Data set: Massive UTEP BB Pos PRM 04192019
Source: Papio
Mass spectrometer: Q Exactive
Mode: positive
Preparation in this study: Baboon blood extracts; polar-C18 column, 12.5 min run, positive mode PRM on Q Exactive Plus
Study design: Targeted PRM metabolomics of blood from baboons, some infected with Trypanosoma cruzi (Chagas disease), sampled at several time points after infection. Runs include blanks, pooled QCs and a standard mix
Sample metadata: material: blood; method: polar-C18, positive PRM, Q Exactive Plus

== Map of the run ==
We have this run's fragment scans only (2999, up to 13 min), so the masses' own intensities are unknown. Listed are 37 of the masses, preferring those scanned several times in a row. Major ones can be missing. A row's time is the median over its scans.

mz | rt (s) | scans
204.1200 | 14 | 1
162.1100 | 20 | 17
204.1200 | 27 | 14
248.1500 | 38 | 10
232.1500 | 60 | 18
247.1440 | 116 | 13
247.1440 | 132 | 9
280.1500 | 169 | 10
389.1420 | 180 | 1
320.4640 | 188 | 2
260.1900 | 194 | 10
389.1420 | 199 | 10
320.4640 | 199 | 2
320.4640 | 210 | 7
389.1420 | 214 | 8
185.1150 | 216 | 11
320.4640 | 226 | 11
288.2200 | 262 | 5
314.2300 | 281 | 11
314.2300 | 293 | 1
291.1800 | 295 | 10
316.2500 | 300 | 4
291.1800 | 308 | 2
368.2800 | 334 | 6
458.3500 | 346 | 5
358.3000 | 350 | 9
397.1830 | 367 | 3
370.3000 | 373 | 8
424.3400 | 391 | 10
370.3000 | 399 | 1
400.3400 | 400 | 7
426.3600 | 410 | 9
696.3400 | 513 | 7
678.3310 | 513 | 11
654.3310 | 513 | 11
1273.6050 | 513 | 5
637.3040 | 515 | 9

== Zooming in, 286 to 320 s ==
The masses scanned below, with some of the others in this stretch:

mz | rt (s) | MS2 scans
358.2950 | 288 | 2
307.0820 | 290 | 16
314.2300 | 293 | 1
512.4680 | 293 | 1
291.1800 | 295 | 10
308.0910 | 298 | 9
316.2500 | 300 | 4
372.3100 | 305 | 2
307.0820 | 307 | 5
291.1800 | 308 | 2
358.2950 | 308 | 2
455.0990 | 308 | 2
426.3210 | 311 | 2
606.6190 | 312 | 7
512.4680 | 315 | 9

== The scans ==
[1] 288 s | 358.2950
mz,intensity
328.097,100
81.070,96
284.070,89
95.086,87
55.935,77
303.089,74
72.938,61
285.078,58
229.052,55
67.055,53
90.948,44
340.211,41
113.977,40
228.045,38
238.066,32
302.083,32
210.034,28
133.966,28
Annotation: Tentative composition C20H40NO4+. This scan alone may not settle the call. Much of the strong signal is not assigned to this ion.

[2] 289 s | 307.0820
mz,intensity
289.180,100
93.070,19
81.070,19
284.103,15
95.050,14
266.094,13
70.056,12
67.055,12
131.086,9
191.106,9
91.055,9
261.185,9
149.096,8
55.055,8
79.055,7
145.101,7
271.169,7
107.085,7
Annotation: Tentative composition C15H15O7+. The call may need more than this one scan.

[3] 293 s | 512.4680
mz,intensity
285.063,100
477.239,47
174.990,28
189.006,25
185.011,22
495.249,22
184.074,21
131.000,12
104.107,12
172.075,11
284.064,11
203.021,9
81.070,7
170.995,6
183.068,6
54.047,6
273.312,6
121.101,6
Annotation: Low-mass fragments fit 104.107 C5H14NO+, 81.070 C6H9+. Formula: undetermined. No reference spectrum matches.

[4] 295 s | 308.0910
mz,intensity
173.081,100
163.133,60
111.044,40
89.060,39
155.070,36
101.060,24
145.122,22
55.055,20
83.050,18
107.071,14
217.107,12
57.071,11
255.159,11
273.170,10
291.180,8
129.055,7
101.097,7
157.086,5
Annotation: Low-mass fragments fit 107.071 C4H11O3+, 89.060 C4H9O2+, 57.071 C4H9+, 55.055 C4H7+. Commonly read as 89.060 (polyethylene glycol unit), though other structures fit. Ranked ion formulas (unconfirmed): C10H18N3O6S+ 0.16. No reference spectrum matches.

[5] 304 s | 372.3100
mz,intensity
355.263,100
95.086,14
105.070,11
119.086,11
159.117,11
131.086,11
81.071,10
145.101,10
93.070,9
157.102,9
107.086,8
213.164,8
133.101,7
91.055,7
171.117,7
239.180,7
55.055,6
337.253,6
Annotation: Ion formula C21H42NO4+; adduct and structure open. This scan alone may not settle the call. Much of the strong signal is not assigned to this ion.

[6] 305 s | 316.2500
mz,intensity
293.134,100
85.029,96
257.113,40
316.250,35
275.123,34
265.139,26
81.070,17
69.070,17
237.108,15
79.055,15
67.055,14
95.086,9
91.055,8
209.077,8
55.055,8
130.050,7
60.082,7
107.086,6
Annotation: Ion formula C17H34NO4+; adduct and structure open. This scan alone may not settle the call.

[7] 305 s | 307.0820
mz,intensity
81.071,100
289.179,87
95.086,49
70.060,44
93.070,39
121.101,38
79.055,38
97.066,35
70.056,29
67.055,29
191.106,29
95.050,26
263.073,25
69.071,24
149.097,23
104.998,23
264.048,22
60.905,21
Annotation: Low-mass fragments fit 121.101 C9H13+, 95.086 C7H11+, 93.070 C7H9+, 81.071 C6H9+, 79.055 C6H7+, 69.071 C5H9+, 67.055 C5H7+. Formula: undetermined. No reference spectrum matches.

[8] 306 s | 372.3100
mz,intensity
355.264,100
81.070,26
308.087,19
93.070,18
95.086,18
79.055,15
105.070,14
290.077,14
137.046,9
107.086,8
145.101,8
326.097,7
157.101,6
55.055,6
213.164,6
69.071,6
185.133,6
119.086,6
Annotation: Ion formula C21H42NO4+; adduct and structure open. This scan alone may not settle the call. Much of the strong signal is not assigned to this ion.

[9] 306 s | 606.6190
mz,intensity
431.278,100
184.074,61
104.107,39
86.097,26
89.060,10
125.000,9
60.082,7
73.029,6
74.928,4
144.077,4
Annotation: Low-mass fragments fit 104.107 C5H14NO+, 89.060 C4H9O2+, 86.097 C5H12N+, 73.029 C3H5O2+, 60.082 C3H10N+. Commonly read as 104.107 (choline), though other structures fit. Formula: undetermined. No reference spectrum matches.

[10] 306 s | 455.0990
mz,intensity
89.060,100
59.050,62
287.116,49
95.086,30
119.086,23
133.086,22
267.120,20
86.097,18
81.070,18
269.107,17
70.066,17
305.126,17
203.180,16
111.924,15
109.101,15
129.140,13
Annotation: Low-mass fragments fit 129.140 C7H17N2+, 95.086 C7H11+, 89.060 C4H9O2+, 86.097 C5H12N+, 81.070 C6H9+, 70.066 C4H8N+, 59.050 C3H7O+. Commonly read as 89.060 (polyethylene glycol unit), 86.097 (leucine or isoleucine immonium), 70.066 (proline immonium), though other structures fit. Formula: undetermined. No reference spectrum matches.

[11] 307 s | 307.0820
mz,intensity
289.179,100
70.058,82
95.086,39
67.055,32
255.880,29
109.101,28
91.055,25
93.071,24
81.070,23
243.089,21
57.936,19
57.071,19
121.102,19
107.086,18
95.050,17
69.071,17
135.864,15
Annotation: Tentative composition C15H15O7+. The call may need more than this one scan.

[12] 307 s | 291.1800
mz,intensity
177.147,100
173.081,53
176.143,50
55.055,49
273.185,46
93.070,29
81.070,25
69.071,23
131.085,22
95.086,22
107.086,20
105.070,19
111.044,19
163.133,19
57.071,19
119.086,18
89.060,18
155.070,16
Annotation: Likely formula C14H26O6 ([M+H]+, ion C14H27O6+). Estimated probability 0.94.
Peak formulas, by exact mass:
m/z 173.081 C8H13O4+
m/z 163.133 C8H19O3+
m/z 155.070 C8H11O3+
m/z 131.085 C10H11+
m/z 119.086 C9H11+
m/z 111.044 C6H7O2+
m/z 107.086 C8H11+
m/z 105.070 C8H9+
m/z 95.086 C7H11+
m/z 93.070 C7H9+
m/z 89.060 C4H9O2+
m/z 81.070 C6H9+
m/z 69.071 C5H9+
m/z 57.071 C4H9+
m/z 55.055 C4H7+

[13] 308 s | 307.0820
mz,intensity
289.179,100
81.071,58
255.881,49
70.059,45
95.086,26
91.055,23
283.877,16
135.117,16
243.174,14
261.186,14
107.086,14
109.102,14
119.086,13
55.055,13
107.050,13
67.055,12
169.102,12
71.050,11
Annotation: Tentative composition C16H11N4O3+. The call may need more than this one scan.

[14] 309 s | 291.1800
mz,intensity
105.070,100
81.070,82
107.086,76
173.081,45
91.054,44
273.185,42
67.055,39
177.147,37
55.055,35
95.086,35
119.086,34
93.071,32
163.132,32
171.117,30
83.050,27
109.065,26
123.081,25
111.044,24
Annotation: Likely formula C14H26O6 ([M+H]+, ion C14H27O6+). This scan alone may not settle the call. Estimated probability 0.91.
Peak formulas, by exact mass:
m/z 173.081 C8H13O4+
m/z 171.117 C13H15+
m/z 163.132 C8H19O3+
m/z 123.081 C8H11O+
m/z 119.086 C9H11+
m/z 111.044 C6H7O2+
m/z 109.065 C7H9O+
m/z 107.086 C8H11+
m/z 105.070 C8H9+
m/z 95.086 C7H11+
m/z 93.071 C7H9+
m/z 91.054 C7H7+
m/z 83.050 C5H7O+
m/z 81.070 C6H9+
m/z 67.055 C5H7+
m/z 55.055 C4H7+
Chance of each structure for C14H26O6 [M+H]+:
6-[2-(2-butoxyethoxy)ethoxy]-6-oxohexanoic acid, CCCCOCCOCCOC(=O)CCCCC(=O)O (42%)
something else (58%)

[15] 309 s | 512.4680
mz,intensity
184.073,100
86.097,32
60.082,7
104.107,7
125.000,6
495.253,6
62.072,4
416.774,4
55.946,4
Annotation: Low-mass fragments fit 104.107 C5H14NO+, 86.097 C5H12N+, 60.082 C3H10N+. Formula: undetermined. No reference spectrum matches.

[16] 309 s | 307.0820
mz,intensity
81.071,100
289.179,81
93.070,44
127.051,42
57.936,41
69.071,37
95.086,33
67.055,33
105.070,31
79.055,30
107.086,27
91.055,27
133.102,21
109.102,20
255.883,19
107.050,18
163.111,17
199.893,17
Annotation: Tentative composition C16H11N4O3+. The call may need more than this one scan.

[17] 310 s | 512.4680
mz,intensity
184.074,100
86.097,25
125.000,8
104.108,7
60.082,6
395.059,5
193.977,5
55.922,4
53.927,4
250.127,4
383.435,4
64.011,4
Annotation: Low-mass fragments fit 104.108 C5H14NO+, 86.097 C5H12N+, 60.082 C3H10N+. Formula: undetermined. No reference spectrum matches.

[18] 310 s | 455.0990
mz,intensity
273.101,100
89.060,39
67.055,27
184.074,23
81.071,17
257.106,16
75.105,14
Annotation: Low-mass fragments fit 89.060 C4H9O2+, 81.071 C6H9+, 67.055 C5H7+. Commonly read as 89.060 (polyethylene glycol unit), though other structures fit. Ranked ion formulas (unconfirmed): C20H23O10S+ 0.36. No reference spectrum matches.

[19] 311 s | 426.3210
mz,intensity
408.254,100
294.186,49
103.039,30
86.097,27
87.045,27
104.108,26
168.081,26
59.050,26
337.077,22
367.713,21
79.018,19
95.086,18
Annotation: Ion formula C24H44NO5+; adduct and structure open. Estimated probability 0.97. Likely class: Steroids and steroid derivatives. This scan alone may not settle the call.
Peak formulas, by exact mass:
m/z 168.081 C12H10N+
m/z 103.039 C4H7O3+
m/z 95.086 C7H11+
m/z 87.045 C4H7O2+
m/z 79.018 C5H3O+
m/z 59.050 C3H7O+

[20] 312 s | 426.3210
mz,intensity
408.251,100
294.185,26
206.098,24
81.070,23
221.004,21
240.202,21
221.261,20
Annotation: Ion formula C24H44NO5+; adduct and structure open. This scan alone may not settle the call.

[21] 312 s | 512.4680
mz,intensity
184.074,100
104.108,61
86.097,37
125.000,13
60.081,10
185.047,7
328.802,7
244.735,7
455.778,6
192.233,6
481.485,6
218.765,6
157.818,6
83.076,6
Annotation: Low-mass fragments fit 104.108 C5H14NO+, 86.097 C5H12N+, 60.081 C3H10N+. Commonly read as 104.108 (choline), though other structures fit. Formula: undetermined. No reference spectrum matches.

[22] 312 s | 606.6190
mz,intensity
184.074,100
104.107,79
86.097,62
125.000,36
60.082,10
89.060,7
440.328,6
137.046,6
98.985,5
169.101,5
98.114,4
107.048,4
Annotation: Low-mass fragments fit 104.107 C5H14NO+, 89.060 C4H9O2+, 86.097 C5H12N+, 60.082 C3H10N+. Commonly read as 104.107 (choline), though other structures fit. Formula: undetermined. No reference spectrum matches.

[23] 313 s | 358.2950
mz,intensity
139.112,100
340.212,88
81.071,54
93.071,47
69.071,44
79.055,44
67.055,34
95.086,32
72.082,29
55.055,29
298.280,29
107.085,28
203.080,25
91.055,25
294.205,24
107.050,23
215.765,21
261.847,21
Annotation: Tentative composition C20H40NO4+. Estimated probability 0.79.
Peak formulas, by exact mass:
m/z 139.112 C9H15O+
m/z 107.085 C8H11+
m/z 107.050 C7H7O+
m/z 95.086 C7H11+
m/z 93.071 C7H9+
m/z 91.055 C7H7+
m/z 81.071 C6H9+
m/z 79.055 C6H7+
m/z 69.071 C5H9+
m/z 67.055 C5H7+
m/z 55.055 C4H7+

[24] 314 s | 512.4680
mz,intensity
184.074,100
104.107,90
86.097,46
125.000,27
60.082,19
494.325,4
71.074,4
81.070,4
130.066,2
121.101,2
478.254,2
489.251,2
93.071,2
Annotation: Low-mass fragments fit 104.107 C5H14NO+, 86.097 C5H12N+, 60.082 C3H10N+. Commonly read as 104.107 (choline), though other structures fit. Formula: undetermined. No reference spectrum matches.

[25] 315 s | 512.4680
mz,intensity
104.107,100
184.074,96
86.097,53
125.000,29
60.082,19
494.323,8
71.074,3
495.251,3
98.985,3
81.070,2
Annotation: Low-mass fragments fit 104.107 C5H14NO+, 86.097 C5H12N+, 60.082 C3H10N+. Commonly read as 104.107 (choline), though other structures fit. Formula: undetermined. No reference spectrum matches.

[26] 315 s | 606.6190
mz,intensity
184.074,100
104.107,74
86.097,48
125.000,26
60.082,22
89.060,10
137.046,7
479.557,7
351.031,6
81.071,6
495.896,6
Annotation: Low-mass fragments fit 104.107 C5H14NO+, 89.060 C4H9O2+, 86.097 C5H12N+, 81.071 C6H9+, 60.082 C3H10N+. Commonly read as 104.107 (choline), though other structures fit. Formula: undetermined. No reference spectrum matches.

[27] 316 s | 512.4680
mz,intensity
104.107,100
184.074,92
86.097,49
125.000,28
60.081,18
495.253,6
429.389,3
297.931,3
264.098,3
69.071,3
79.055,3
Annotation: Low-mass fragments fit 104.107 C5H14NO+, 86.097 C5H12N+, 60.081 C3H10N+. Commonly read as 104.107 (choline), though other structures fit. Formula: undetermined. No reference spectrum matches.

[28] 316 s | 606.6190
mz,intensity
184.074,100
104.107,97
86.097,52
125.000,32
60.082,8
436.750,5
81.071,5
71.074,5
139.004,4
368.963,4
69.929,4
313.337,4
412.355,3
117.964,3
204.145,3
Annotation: Low-mass fragments fit 104.107 C5H14NO+, 86.097 C5H12N+, 60.082 C3H10N+. Commonly read as 104.107 (choline), though other structures fit. Formula: undetermined. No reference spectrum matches.

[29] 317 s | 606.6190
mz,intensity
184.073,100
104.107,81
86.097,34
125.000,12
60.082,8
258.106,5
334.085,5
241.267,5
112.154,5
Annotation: Low-mass fragments fit 104.107 C5H14NO+, 86.097 C5H12N+, 60.082 C3H10N+. Commonly read as 104.107 (choline), though other structures fit. Formula: undetermined. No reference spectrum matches.

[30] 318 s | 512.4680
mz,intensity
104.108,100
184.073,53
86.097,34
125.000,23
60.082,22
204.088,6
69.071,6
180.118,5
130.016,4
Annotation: Low-mass fragments fit 104.108 C5H14NO+, 86.097 C5H12N+, 69.071 C5H9+, 60.082 C3H10N+. Commonly read as 104.108 (choline), though other structures fit. Formula: undetermined. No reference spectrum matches.

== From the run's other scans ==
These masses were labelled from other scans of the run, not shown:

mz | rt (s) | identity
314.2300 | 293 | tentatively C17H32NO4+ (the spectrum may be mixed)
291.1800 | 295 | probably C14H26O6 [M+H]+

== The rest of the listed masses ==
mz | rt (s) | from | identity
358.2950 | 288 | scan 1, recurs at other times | tentatively C20H40NO4+ (the spectrum may be mixed) (perhaps background, or a peak's tail)
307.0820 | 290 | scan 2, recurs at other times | tentatively C15H15O7+ (perhaps background, or a peak's tail)
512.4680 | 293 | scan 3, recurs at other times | unlabelled (perhaps background, or a peak's tail)
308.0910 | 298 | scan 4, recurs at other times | unlabelled (perhaps background, or a peak's tail)
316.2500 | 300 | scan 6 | probably C17H34NO4+
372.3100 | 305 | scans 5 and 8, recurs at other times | probably C21H42NO4+ (the spectrum may be mixed) (perhaps background, or a peak's tail)
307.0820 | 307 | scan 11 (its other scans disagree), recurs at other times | tentatively C15H15O7+ (perhaps background, or a peak's tail)
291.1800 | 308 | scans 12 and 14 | probably C14H26O6 [M+H]+
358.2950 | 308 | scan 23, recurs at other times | tentatively C20H40NO4+ (perhaps background, or a peak's tail)
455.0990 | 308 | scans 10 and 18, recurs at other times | unlabelled (perhaps background, or a peak's tail)
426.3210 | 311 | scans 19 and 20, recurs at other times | probably C24H44NO5+ (perhaps background, or a peak's tail)
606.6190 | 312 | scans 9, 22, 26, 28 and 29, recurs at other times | unlabelled (perhaps background, or a peak's tail)
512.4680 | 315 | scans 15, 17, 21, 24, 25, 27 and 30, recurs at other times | unlabelled (perhaps background, or a peak's tail)